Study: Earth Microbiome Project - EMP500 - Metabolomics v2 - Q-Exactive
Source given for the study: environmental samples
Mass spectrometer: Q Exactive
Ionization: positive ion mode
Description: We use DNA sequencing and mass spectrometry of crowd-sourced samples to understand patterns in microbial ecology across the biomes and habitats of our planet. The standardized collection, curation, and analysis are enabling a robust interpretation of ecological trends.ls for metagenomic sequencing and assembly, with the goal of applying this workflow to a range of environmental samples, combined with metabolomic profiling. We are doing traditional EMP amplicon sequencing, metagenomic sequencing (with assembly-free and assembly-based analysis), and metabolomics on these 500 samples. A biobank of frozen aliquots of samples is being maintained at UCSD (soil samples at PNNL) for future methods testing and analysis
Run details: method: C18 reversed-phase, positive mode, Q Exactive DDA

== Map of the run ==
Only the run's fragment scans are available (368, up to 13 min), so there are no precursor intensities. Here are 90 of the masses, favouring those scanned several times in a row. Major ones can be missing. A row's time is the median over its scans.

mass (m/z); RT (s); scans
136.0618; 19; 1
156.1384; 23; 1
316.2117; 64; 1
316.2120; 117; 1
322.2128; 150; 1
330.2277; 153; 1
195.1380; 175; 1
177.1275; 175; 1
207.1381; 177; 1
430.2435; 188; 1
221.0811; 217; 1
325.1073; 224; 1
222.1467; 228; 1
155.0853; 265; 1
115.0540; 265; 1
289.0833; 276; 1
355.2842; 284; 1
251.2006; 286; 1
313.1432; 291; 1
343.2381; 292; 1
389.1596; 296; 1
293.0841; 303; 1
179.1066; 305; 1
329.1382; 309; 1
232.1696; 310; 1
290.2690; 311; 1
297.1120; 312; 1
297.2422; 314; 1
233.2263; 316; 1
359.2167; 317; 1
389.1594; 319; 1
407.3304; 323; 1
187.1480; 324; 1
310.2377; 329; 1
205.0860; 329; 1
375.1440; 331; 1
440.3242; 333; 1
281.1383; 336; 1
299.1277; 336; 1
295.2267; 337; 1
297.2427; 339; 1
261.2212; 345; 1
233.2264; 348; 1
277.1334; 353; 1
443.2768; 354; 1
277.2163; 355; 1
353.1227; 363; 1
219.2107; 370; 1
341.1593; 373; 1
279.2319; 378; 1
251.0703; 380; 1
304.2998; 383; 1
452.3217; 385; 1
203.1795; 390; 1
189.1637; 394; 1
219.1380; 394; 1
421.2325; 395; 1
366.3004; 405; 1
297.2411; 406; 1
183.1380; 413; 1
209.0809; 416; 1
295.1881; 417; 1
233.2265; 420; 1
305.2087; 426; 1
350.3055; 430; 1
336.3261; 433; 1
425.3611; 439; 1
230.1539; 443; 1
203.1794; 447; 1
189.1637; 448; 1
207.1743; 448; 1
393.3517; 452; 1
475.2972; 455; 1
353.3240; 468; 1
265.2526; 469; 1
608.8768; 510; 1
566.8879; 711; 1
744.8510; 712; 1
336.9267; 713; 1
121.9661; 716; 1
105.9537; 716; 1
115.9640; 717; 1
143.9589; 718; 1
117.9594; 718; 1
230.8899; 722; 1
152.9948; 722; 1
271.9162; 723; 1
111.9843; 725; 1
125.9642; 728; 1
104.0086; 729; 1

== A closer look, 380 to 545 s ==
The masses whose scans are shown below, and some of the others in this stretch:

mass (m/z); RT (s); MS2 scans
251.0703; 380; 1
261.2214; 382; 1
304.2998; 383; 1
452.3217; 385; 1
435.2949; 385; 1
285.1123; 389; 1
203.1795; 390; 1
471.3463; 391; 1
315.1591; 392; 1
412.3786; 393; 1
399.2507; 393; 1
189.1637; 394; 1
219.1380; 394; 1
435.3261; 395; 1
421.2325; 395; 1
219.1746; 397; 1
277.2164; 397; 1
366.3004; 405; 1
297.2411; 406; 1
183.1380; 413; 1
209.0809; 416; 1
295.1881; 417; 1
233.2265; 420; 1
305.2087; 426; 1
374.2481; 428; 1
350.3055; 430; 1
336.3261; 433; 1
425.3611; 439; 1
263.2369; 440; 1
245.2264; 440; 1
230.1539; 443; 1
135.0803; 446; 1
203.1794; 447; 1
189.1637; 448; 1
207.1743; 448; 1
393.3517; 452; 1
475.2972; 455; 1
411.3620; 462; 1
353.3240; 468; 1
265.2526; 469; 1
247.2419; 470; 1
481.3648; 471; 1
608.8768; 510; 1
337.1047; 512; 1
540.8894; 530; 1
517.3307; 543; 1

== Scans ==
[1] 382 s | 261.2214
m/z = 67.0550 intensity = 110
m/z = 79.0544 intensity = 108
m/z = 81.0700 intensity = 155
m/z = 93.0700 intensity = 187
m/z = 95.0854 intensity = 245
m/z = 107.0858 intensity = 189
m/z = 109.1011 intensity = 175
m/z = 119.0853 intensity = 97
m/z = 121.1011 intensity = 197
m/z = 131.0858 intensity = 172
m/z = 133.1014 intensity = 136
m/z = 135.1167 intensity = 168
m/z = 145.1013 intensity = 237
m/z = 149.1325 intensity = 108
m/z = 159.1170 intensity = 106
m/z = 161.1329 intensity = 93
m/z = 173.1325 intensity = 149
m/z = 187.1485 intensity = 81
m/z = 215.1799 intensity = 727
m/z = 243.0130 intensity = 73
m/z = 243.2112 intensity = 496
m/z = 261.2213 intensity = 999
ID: The ion is C18H29O+. Confidence 1.00.
Fragment ions:
261.2213 C18H29O+ precursor
243.2112 C18H27+ (loss of H2O)
215.1799 C16H23+ (loss of C2H6O)
187.1485 C14H19+ (loss of C4H10O)
173.1325 C13H17+ (loss of C5H12O)
161.1329 C12H17+ (loss of C6H12O)
159.1170 C12H15+ (loss of C6H14O)
149.1325 C11H17+ (loss of C7H12O)
145.1013 C11H13+ (loss of C7H16O)
135.1167 C10H15+ (loss of C8H14O)
133.1014 C10H13+ (loss of C8H16O)
131.0858 C10H11+ (loss of C8H18O)
121.1011 C9H13+ (loss of C9H16O)
119.0853 C9H11+ (loss of C9H18O)
109.1011 C8H13+ (loss of C10H16O)
107.0858 C8H11+ (loss of C10H18O)
95.0854 C7H11+ (loss of C11H18O)
93.0700 C7H9+ (loss of C11H20O)
81.0700 C6H9+ (loss of C12H20O)
79.0544 C6H7+ (loss of C12H22O)
67.0550 C5H7+ (loss of C13H22O)

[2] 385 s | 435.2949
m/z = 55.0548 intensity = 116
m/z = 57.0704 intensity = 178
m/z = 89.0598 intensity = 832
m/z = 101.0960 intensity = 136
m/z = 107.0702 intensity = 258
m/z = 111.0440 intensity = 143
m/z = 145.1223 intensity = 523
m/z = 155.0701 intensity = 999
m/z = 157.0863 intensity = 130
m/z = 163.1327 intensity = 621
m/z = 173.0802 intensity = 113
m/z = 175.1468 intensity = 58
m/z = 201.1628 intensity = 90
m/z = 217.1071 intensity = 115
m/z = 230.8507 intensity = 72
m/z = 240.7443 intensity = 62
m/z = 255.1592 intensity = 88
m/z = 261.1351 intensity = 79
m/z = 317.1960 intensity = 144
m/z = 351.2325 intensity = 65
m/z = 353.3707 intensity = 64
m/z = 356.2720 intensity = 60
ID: Bis[2-(2-butoxyethoxy)ethyl] hexandioate, C22H42O8, [M+H]+, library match (level 2). SMILES CCCCOCCOCCOC(=O)CCCCC(=O)OCCOCCOCCCC.
Fragment ions:
317.1960 C16H29O6+ (loss of C6H14O2)
217.1071 C10H17O5+
173.0802 C8H13O4+
163.1327 C8H19O3+
157.0863 C8H13O3+
155.0701 C8H11O3+
145.1223 C8H17O2+
111.0440 C6H7O2+
107.0702 C4H11O3+
101.0960 C6H13O+
89.0598 C4H9O2+
57.0704 C4H9+
55.0548 C4H7+

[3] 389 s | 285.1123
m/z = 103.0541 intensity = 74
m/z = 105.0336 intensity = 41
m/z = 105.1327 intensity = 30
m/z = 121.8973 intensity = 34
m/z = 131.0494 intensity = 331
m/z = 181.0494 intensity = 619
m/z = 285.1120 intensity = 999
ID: C17H17O4+; most likely C17H16O4 as [M+H]+. No structure assigned. Confidence 0.99. Class: Flavonoids.
Fragment ions:
285.1120 C17H17O4+ precursor
181.0494 C9H9O4+ (loss of C8H8)
131.0494 C9H7O+ (loss of C8H10O3)
105.0336 C7H5O+ (loss of C10H12O3)
103.0541 C8H7+ (loss of C9H10O4)

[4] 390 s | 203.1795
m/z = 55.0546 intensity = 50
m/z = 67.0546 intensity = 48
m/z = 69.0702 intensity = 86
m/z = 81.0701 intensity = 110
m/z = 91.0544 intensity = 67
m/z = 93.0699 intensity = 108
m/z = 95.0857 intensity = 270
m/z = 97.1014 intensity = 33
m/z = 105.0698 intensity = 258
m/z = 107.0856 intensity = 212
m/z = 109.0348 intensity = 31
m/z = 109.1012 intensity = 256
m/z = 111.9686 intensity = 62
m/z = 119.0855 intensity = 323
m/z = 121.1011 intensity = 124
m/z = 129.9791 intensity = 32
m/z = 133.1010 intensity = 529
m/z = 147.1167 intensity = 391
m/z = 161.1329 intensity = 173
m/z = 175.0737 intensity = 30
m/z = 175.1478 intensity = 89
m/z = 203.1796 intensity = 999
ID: The ion is C15H23+. Confidence 1.00.
Fragment ions:
203.1796 C15H23+ precursor
175.1478 C13H19+ (loss of C2H4)
161.1329 C12H17+ (loss of C3H6)
147.1167 C11H15+ (loss of C4H8)
133.1010 C10H13+ (loss of C5H10)
121.1011 C9H13+ (loss of C6H10)
119.0855 C9H11+ (loss of C6H12)
109.1012 C8H13+ (loss of C7H10)
107.0856 C8H11+ (loss of C7H12)
105.0698 C8H9+ (loss of C7H14)
97.1014 C7H13+ (loss of C8H10)
95.0857 C7H11+ (loss of C8H12)
93.0699 C7H9+ (loss of C8H14)
91.0544 C7H7+ (loss of C8H16)
81.0701 C6H9+ (loss of C9H14)
69.0702 C5H9+ (loss of C10H14)
67.0546 C5H7+ (loss of C10H16)
55.0546 C4H7+ (loss of C11H16)

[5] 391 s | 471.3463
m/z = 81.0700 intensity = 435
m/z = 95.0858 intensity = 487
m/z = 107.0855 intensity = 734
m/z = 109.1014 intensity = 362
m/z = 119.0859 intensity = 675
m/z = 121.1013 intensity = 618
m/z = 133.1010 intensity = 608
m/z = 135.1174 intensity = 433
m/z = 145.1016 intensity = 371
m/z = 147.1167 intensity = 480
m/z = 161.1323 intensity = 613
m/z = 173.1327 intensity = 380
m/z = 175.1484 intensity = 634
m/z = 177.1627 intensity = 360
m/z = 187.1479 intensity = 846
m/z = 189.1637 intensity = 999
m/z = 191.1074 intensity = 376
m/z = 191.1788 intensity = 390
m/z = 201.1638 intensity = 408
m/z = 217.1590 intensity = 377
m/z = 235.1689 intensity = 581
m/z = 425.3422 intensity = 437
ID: Tentatively enoxolone, CC1(C(=O)O)CCC2(C)CCC3(C)C(=CC(=O)C4C5(C)CCC(O)C(C)(C)C5CCC43C)C2C1 (C30H46O4, [M+H]+). Confidence 0.52.
Structure candidates for C30H46O4 [M+H]+, most likely first:
enoxolone, CC1(C(=O)O)CCC2(C)CCC3(C)C(=CC(=O)C4C5(C)CCC(O)C(C)(C)C5CCC43C)C2C1 (0.52)
CC1(C)CCC2(C(=O)O)CCC3(C)C(=CC(=O)C4C5(C)CCC(O)C(C)(C)C5CCC43C)C2C1 (0.10)
Obtusilin, CC1CCC2(C(=O)O)CCC3(C)C(=CC(=O)C4C5(C)CCC(O)C(C)(C)C5CCC43C)C2C1C (0.08)
CC1(C(=O)O)CCC2(C)CCC3(C)C(=CC(=O)C4C5(C)C(O)CCC(C)(C)C5CCC43C)C2C1 (0.04)
other (0.26)
Fragment ions:
425.3422 C29H45O2+ (loss of CH2O2)
235.1689 C15H23O2+
217.1590 C15H21O+
201.1638 C15H21+
191.1788 C14H23+
191.1074 C12H15O2+
189.1637 C14H21+
187.1479 C14H19+
175.1484 C13H19+
173.1327 C13H17+
161.1323 C12H17+
147.1167 C11H15+
145.1016 C11H13+
135.1174 C10H15+
133.1010 C10H13+
121.1013 C9H13+
119.0859 C9H11+
109.1014 C8H13+
107.0855 C8H11+
95.0858 C7H11+
81.0700 C6H9+

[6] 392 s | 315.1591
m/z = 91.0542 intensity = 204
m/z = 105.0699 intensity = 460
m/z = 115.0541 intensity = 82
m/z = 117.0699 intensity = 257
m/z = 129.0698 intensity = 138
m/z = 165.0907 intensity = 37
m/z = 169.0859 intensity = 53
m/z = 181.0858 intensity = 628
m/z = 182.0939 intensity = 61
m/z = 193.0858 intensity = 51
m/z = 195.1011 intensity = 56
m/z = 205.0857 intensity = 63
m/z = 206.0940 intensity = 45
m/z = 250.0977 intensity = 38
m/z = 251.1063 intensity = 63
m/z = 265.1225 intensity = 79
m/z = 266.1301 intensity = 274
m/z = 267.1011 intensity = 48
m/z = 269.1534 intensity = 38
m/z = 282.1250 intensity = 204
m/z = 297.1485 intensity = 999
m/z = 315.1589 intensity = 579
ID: The ion is C19H23O4+. Confidence 0.99.
Fragment ions:
315.1589 C19H23O4+ precursor
297.1485 C19H21O3+ (loss of H2O)
282.1250 C18H18O3+•
267.1011 C17H15O3+
266.1301 C18H18O2+•
265.1225 C18H17O2+
251.1063 C17H15O2+
205.0857 C12H13O3+ (loss of C7H10O)
195.1011 C11H15O3+ (loss of C8H8O)
193.0858 C11H13O3+ (loss of C8H10O)
181.0858 C10H13O3+ (loss of C9H10O)
169.0859 C9H13O3+ (loss of C10H10O)
129.0698 C10H9+ (loss of C9H14O4)
117.0699 C9H9+ (loss of C10H14O4)
115.0541 C9H7+
105.0699 C8H9+
91.0542 C7H7+

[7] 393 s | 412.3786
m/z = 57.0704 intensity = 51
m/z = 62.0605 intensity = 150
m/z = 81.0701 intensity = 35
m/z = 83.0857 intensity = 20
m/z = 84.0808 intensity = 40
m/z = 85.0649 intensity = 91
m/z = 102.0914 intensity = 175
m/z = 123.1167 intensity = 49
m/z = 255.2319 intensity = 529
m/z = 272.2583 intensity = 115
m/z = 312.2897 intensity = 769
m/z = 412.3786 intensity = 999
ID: C25H50NO3+; most likely C25H49NO3 as [M+H]+. No structure assigned. Confidence 0.90. Class: Fatty Acyls.
Structure candidates for C25H49NO3 [M+H]+, most likely first:
CCCCCCCCCCCCCC(=O)OCCN1C(C)(C)CC(O)CC1(C)C (in silico) (0.18)
other (0.82)
Fragment ions:
412.3786 C25H50NO3+ precursor
312.2897 C19H38NO2+ (loss of C6H12O)
272.2583 C16H34NO2+ (loss of C9H16O)
255.2319 C16H31O2+ (loss of C9H19NO)
123.1167 C9H15+
102.0914 C5H12NO+
85.0649 C5H9O+
84.0808 C5H10N+
81.0701 C6H9+
62.0605 C2H8NO+
57.0704 C4H9+

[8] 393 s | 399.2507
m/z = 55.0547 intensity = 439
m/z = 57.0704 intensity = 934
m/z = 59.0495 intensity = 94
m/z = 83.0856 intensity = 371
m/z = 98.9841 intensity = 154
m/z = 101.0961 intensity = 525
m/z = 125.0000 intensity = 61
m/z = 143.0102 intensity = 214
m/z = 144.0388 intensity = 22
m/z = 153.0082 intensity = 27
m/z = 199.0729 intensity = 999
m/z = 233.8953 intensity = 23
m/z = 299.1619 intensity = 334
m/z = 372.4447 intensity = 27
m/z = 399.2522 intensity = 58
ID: Tri(butoxyethyl)phosphate, CCCCOCCOP(=O)(OCCOCCCC)OCCOCCCC; C18H39O7P, [M+H]+. No standard was run. Confidence 0.97. Class: Organic phosphoric acids and derivatives.
Structure candidates for C18H39O7P [M+H]+, most likely first:
Tri(butoxyethyl)phosphate, CCCCOCCOP(=O)(OCCOCCCC)OCCOCCCC (0.97)
other (0.03)
Fragment ions:
399.2522 C18H40O7P+ precursor
299.1619 C12H28O6P+ (loss of C6H12O)
199.0729 C6H16O5P+
143.0102 C2H8O5P+
125.0000 C2H6O4P+
101.0961 C6H13O+
98.9841 H4O4P+
83.0856 C6H11+
59.0495 C3H7O+
57.0704 C4H9+
55.0547 C4H7+

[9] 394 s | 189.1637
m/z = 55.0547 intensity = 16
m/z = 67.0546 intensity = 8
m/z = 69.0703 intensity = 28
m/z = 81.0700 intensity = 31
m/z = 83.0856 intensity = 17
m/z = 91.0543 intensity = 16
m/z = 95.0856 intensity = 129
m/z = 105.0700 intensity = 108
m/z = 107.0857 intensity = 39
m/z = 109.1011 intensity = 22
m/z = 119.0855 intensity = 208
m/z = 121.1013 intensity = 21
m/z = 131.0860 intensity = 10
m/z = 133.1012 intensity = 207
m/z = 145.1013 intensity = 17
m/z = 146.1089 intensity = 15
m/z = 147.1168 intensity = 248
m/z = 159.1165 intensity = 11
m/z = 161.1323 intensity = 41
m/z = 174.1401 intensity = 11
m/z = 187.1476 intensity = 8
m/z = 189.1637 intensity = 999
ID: The ion is C14H21+. Confidence 1.00.
Fragment ions:
189.1637 C14H21+ precursor
161.1323 C12H17+ (loss of C2H4)
159.1165 C12H15+ (loss of C2H6)
147.1168 C11H15+ (loss of C3H6)
145.1013 C11H13+ (loss of C3H8)
133.1012 C10H13+ (loss of C4H8)
131.0860 C10H11+ (loss of C4H10)
121.1013 C9H13+ (loss of C5H8)
119.0855 C9H11+ (loss of C5H10)
109.1011 C8H13+ (loss of C6H8)
107.0857 C8H11+ (loss of C6H10)
105.0700 C8H9+ (loss of C6H12)
95.0856 C7H11+ (loss of C7H10)
91.0543 C7H7+ (loss of C7H14)
83.0856 C6H11+ (loss of C8H10)
81.0700 C6H9+ (loss of C8H12)
69.0703 C5H9+ (loss of C9H12)
55.0547 C4H7+ (loss of C10H14)

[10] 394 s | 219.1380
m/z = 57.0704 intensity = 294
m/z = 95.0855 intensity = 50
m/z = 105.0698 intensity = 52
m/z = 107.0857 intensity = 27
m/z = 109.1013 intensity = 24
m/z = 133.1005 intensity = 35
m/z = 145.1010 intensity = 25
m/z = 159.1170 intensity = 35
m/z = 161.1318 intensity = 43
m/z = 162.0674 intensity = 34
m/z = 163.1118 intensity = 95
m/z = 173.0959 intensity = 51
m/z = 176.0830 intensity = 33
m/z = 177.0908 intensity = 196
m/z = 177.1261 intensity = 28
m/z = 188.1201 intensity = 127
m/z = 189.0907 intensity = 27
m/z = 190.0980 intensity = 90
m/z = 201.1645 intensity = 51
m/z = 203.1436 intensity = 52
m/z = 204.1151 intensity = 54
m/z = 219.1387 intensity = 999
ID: The ion is C14H19O2+. Confidence 0.99.
Fragment ions:
219.1387 C14H19O2+ precursor
204.1151 C13H16O2+•
190.0980 C12H14O2+•
189.0907 C12H13O2+ (loss of C2H6)
188.1201 C13H16O+•
177.0908 C11H13O2+ (loss of C3H6)
176.0830 C11H12O2+•
173.0959 C12H13O+ (loss of C2H6O)
163.1118 C11H15O+ (loss of C3H4O)
162.0674 C10H10O2+•
161.1318 C12H17+ (loss of C2H2O2)
159.1170 C12H15+ (loss of C2H4O2)
145.1010 C11H13+ (loss of C3H6O2)
133.1005 C10H13+ (loss of C4H6O2)
109.1013 C8H13+ (loss of C6H6O2)
107.0857 C8H11+ (loss of C6H8O2)
105.0698 C8H9+ (loss of C6H10O2)
95.0855 C7H11+ (loss of C7H8O2)
57.0704 C4H9+ (loss of C10H10O2)

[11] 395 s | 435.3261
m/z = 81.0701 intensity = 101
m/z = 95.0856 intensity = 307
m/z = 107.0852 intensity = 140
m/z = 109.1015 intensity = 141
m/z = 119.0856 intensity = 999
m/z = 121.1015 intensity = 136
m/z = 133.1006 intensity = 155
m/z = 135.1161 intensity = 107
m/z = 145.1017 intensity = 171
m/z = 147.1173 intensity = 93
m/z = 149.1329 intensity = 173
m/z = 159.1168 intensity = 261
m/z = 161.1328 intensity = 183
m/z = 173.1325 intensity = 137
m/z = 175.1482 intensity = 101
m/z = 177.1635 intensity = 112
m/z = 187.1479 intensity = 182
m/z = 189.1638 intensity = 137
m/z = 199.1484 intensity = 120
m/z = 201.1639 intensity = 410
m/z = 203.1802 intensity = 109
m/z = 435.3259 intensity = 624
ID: Elutes with scan 5, and the two masses fit one molecule, C30H46O4, as [M+H]+ there and [M+H-2H2O]+ here. The ion is then C30H43O2+.
Fragment ions:
435.3259 C30H43O2+ precursor
203.1802 C15H23+
201.1639 C15H21+
199.1484 C15H19+
189.1638 C14H21+
187.1479 C14H19+
177.1635 C13H21+
175.1482 C13H19+
173.1325 C13H17+
161.1328 C12H17+
159.1168 C12H15+
149.1329 C11H17+
147.1173 C11H15+
145.1017 C11H13+
135.1161 C10H15+
133.1006 C10H13+
121.1015 C9H13+
119.0856 C9H11+
109.1015 C8H13+
107.0852 C8H11+
95.0856 C7H11+
81.0701 C6H9+

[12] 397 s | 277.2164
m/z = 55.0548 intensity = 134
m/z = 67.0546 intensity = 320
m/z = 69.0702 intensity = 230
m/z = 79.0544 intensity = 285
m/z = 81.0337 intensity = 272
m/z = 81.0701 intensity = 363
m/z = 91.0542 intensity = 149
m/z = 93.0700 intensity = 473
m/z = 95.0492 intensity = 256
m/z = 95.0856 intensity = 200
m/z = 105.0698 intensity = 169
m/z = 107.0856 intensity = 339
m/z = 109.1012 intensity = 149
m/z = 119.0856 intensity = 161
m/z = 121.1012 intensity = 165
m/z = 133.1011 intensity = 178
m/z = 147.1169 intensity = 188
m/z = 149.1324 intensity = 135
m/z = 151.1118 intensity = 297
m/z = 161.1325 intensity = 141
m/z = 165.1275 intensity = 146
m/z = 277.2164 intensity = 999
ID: The ion is C18H29O2+. Confidence 1.00.
Fragment ions:
277.2164 C18H29O2+ precursor
165.1275 C11H17O+ (loss of C7H12O)
161.1325 C12H17+ (loss of C6H12O2)
151.1118 C10H15O+ (loss of C8H14O)
149.1324 C11H17+ (loss of C7H12O2)
147.1169 C11H15+ (loss of C7H14O2)
133.1011 C10H13+ (loss of C8H16O2)
121.1012 C9H13+ (loss of C9H16O2)
119.0856 C9H11+ (loss of C9H18O2)
109.1012 C8H13+ (loss of C10H16O2)
107.0856 C8H11+ (loss of C10H18O2)
105.0698 C8H9+ (loss of C10H20O2)
95.0856 C7H11+ (loss of C11H18O2)
95.0492 C6H7O+ (loss of C12H22O)
93.0700 C7H9+ (loss of C11H20O2)
91.0542 C7H7+ (loss of C11H22O2)
81.0701 C6H9+ (loss of C12H20O2)
81.0337 C5H5O+ (loss of C13H24O)
79.0544 C6H7+ (loss of C12H22O2)
69.0702 C5H9+
67.0546 C5H7+
55.0548 C4H7+

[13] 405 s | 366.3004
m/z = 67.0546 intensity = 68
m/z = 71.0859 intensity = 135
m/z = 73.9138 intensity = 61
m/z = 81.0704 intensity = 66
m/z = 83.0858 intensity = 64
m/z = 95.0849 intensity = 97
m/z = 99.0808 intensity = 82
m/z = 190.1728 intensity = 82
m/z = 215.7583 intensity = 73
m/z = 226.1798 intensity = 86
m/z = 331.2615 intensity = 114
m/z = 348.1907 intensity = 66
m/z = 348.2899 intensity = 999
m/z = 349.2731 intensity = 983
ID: The ion is C22H40NO3+. Confidence 1.00.
Fragment ions:
349.2731 C22H37O3+ (loss of NH3)
348.2899 C22H38NO2+ (loss of H2O)
226.1798 C13H24NO2+ (loss of C9H16O)
99.0808 C6H11O+
95.0849 C7H11+
83.0858 C6H11+
81.0704 C6H9+
71.0859 C5H11+
67.0546 C5H7+

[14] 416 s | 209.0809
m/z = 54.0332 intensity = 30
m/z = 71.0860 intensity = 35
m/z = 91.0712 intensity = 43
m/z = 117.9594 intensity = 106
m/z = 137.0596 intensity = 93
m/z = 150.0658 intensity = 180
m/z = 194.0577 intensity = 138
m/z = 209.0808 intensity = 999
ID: Ion formula probably C11H13O4+.

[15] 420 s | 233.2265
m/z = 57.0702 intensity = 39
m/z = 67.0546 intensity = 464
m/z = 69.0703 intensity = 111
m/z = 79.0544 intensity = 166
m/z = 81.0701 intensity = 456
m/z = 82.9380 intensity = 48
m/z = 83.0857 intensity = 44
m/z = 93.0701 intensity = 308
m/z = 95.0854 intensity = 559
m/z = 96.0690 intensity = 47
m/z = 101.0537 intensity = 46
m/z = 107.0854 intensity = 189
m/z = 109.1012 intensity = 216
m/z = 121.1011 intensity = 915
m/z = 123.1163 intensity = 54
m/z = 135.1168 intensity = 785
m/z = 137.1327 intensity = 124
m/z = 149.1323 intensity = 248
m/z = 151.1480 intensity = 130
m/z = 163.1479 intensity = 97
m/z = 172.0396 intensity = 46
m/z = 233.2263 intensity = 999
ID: The ion is C17H29+. Confidence 1.00.
Fragment ions:
233.2263 C17H29+ precursor
163.1479 C12H19+ (loss of C5H10)
151.1480 C11H19+ (loss of C6H10)
149.1323 C11H17+ (loss of C6H12)
137.1327 C10H17+ (loss of C7H12)
135.1168 C10H15+ (loss of C7H14)
123.1163 C9H15+ (loss of C8H14)
121.1011 C9H13+ (loss of C8H16)
109.1012 C8H13+ (loss of C9H16)
107.0854 C8H11+ (loss of C9H18)
95.0854 C7H11+ (loss of C10H18)
93.0701 C7H9+ (loss of C10H20)
83.0857 C6H11+ (loss of C11H18)
81.0701 C6H9+ (loss of C11H20)
79.0544 C6H7+ (loss of C11H22)
69.0703 C5H9+ (loss of C12H20)
67.0546 C5H7+ (loss of C12H22)
57.0702 C4H9+ (loss of C13H20)

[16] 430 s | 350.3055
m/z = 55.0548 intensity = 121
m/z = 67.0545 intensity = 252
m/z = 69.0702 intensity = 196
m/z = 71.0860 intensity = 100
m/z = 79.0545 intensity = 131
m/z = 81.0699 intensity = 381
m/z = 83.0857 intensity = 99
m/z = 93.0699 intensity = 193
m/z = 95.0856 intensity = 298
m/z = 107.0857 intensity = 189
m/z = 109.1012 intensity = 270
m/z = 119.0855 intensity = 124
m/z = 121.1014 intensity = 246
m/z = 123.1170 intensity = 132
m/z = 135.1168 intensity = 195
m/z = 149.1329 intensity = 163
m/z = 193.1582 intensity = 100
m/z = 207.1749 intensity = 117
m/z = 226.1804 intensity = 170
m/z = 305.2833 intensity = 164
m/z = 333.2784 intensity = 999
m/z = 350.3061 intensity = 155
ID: The ion is C22H40NO2+. Confidence 1.00.
Fragment ions:
350.3061 C22H40NO2+ precursor
333.2784 C22H37O2+ (loss of NH3)
305.2833 C21H37O+ (loss of CH3NO)
226.1804 C13H24NO2+ (loss of C9H16)
207.1749 C14H23O+ (loss of C8H17NO)
193.1582 C13H21O+ (loss of C9H19NO)
149.1329 C11H17+
135.1168 C10H15+
123.1170 C9H15+
121.1014 C9H13+
119.0855 C9H11+
109.1012 C8H13+
107.0857 C8H11+
95.0856 C7H11+
93.0699 C7H9+
83.0857 C6H11+
81.0699 C6H9+
79.0545 C6H7+
71.0860 C5H11+
69.0702 C5H9+
67.0545 C5H7+
55.0548 C4H7+

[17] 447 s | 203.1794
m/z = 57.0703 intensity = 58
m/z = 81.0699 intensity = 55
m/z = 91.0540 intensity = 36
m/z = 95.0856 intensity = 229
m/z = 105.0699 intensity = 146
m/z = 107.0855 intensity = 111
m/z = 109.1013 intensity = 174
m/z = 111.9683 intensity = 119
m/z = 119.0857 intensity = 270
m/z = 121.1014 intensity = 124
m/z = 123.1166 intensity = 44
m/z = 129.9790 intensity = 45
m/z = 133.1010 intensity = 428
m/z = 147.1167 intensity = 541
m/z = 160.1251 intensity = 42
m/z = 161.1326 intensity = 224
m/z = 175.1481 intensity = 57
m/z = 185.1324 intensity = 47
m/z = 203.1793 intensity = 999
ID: The ion is C15H23+. Confidence 1.00.
Fragment ions:
203.1793 C15H23+ precursor
175.1481 C13H19+ (loss of C2H4)
161.1326 C12H17+ (loss of C3H6)
147.1167 C11H15+ (loss of C4H8)
133.1010 C10H13+ (loss of C5H10)
123.1166 C9H15+ (loss of C6H8)
121.1014 C9H13+ (loss of C6H10)
119.0857 C9H11+ (loss of C6H12)
109.1013 C8H13+ (loss of C7H10)
107.0855 C8H11+ (loss of C7H12)
105.0699 C8H9+ (loss of C7H14)
95.0856 C7H11+ (loss of C8H12)
91.0540 C7H7+ (loss of C8H16)
81.0699 C6H9+ (loss of C9H14)
57.0703 C4H9+ (loss of C11H14)

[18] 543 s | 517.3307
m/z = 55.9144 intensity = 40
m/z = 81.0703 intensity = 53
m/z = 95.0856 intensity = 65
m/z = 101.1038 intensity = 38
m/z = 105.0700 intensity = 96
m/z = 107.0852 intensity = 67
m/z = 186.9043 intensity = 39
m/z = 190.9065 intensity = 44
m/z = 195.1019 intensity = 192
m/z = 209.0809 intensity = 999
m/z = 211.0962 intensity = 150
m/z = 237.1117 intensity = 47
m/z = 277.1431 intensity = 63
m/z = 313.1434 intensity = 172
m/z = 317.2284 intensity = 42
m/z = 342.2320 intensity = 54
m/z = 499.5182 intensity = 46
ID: Ranked ion formulas (unconfirmed): C34H45O4+, score 0.65; C26H49N2O6S+, score 0.32. The first would be C34H44O4 as [M+H]+. Under C34H45O4+: peaks explained: 313.1434 C19H21O4+, 277.1431 C16H21O4+, 237.1117 C13H17O4+, 211.0962 C11H15O4+, 209.0809 C11H13O4+, 195.1019 C11H15O3+, 107.0852 C8H11+, 105.0700 C8H9+, 95.0856 C7H11+, 81.0703 C6H9+. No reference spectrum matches.

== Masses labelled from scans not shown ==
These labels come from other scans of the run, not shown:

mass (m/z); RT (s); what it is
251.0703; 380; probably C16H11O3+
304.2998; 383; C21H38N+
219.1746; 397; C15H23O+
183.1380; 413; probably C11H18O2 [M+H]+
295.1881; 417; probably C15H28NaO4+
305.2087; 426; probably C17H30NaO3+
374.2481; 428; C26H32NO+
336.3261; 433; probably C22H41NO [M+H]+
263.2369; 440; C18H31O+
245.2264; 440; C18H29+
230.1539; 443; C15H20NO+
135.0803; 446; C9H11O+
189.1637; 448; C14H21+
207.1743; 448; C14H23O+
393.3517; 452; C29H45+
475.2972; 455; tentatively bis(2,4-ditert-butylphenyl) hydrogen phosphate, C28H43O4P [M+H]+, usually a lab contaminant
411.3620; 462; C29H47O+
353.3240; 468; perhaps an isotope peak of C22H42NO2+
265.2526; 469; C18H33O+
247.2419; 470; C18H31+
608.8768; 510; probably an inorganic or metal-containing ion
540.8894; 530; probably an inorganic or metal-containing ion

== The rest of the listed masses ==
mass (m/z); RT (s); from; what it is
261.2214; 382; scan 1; C18H29O+
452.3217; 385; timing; probably [M+NH4]+ of the molecule that gives 435.2949 (putatively Bis[2-(2-butoxyethoxy)ethyl] hexandioate), usually a lab contaminant
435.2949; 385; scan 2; putatively Bis[2-(2-butoxyethoxy)ethyl] hexandioate, C22H42O8 [M+H]+, usually a lab contaminant
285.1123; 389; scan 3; probably C17H16O4 [M+H]+
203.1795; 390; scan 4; C15H23+
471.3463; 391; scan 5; tentatively enoxolone, C30H46O4 [M+H]+
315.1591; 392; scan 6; C19H23O4+
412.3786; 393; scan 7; probably C25H49NO3 [M+H]+
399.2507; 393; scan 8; Tri(butoxyethyl)phosphate, C18H39O7P [M+H]+, usually a lab contaminant
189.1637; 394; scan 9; C14H21+
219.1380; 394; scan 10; C14H19O2+
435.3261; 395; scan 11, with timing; probably [M+H-2H2O]+ of the molecule that gives 471.3463 (tentatively enoxolone)
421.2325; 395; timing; probably [M+Na]+ of the molecule that gives 399.2507 (Tri(butoxyethyl)phosphate), usually a lab contaminant
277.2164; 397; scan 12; C18H29O2+
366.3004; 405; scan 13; C22H40NO3+
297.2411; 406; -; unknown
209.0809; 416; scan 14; tentatively C11H13O4+
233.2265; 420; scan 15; C17H29+
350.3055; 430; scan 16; C22H40NO2+
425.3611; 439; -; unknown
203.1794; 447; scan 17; C15H23+
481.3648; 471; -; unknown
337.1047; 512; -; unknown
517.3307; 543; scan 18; unknown

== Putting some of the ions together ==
- At 385 s, 2 masses probably come from one molecule, putatively Bis[2-(2-butoxyethoxy)ethyl] hexandioate (C22H42O8), usually a lab contaminant: 435.2949 [M+H]+ and 452.3217 [M+NH4]+.
- At 391 s, 2 masses probably come from one molecule, tentatively enoxolone (C30H46O4): 471.3463 [M+H]+ and 435.3261 [M+H-2H2O]+.
- At 393 s, 2 masses probably come from one molecule, Tri(butoxyethyl)phosphate (C18H39O7P), usually a lab contaminant: 399.2507 [M+H]+ and 421.2325 [M+Na]+.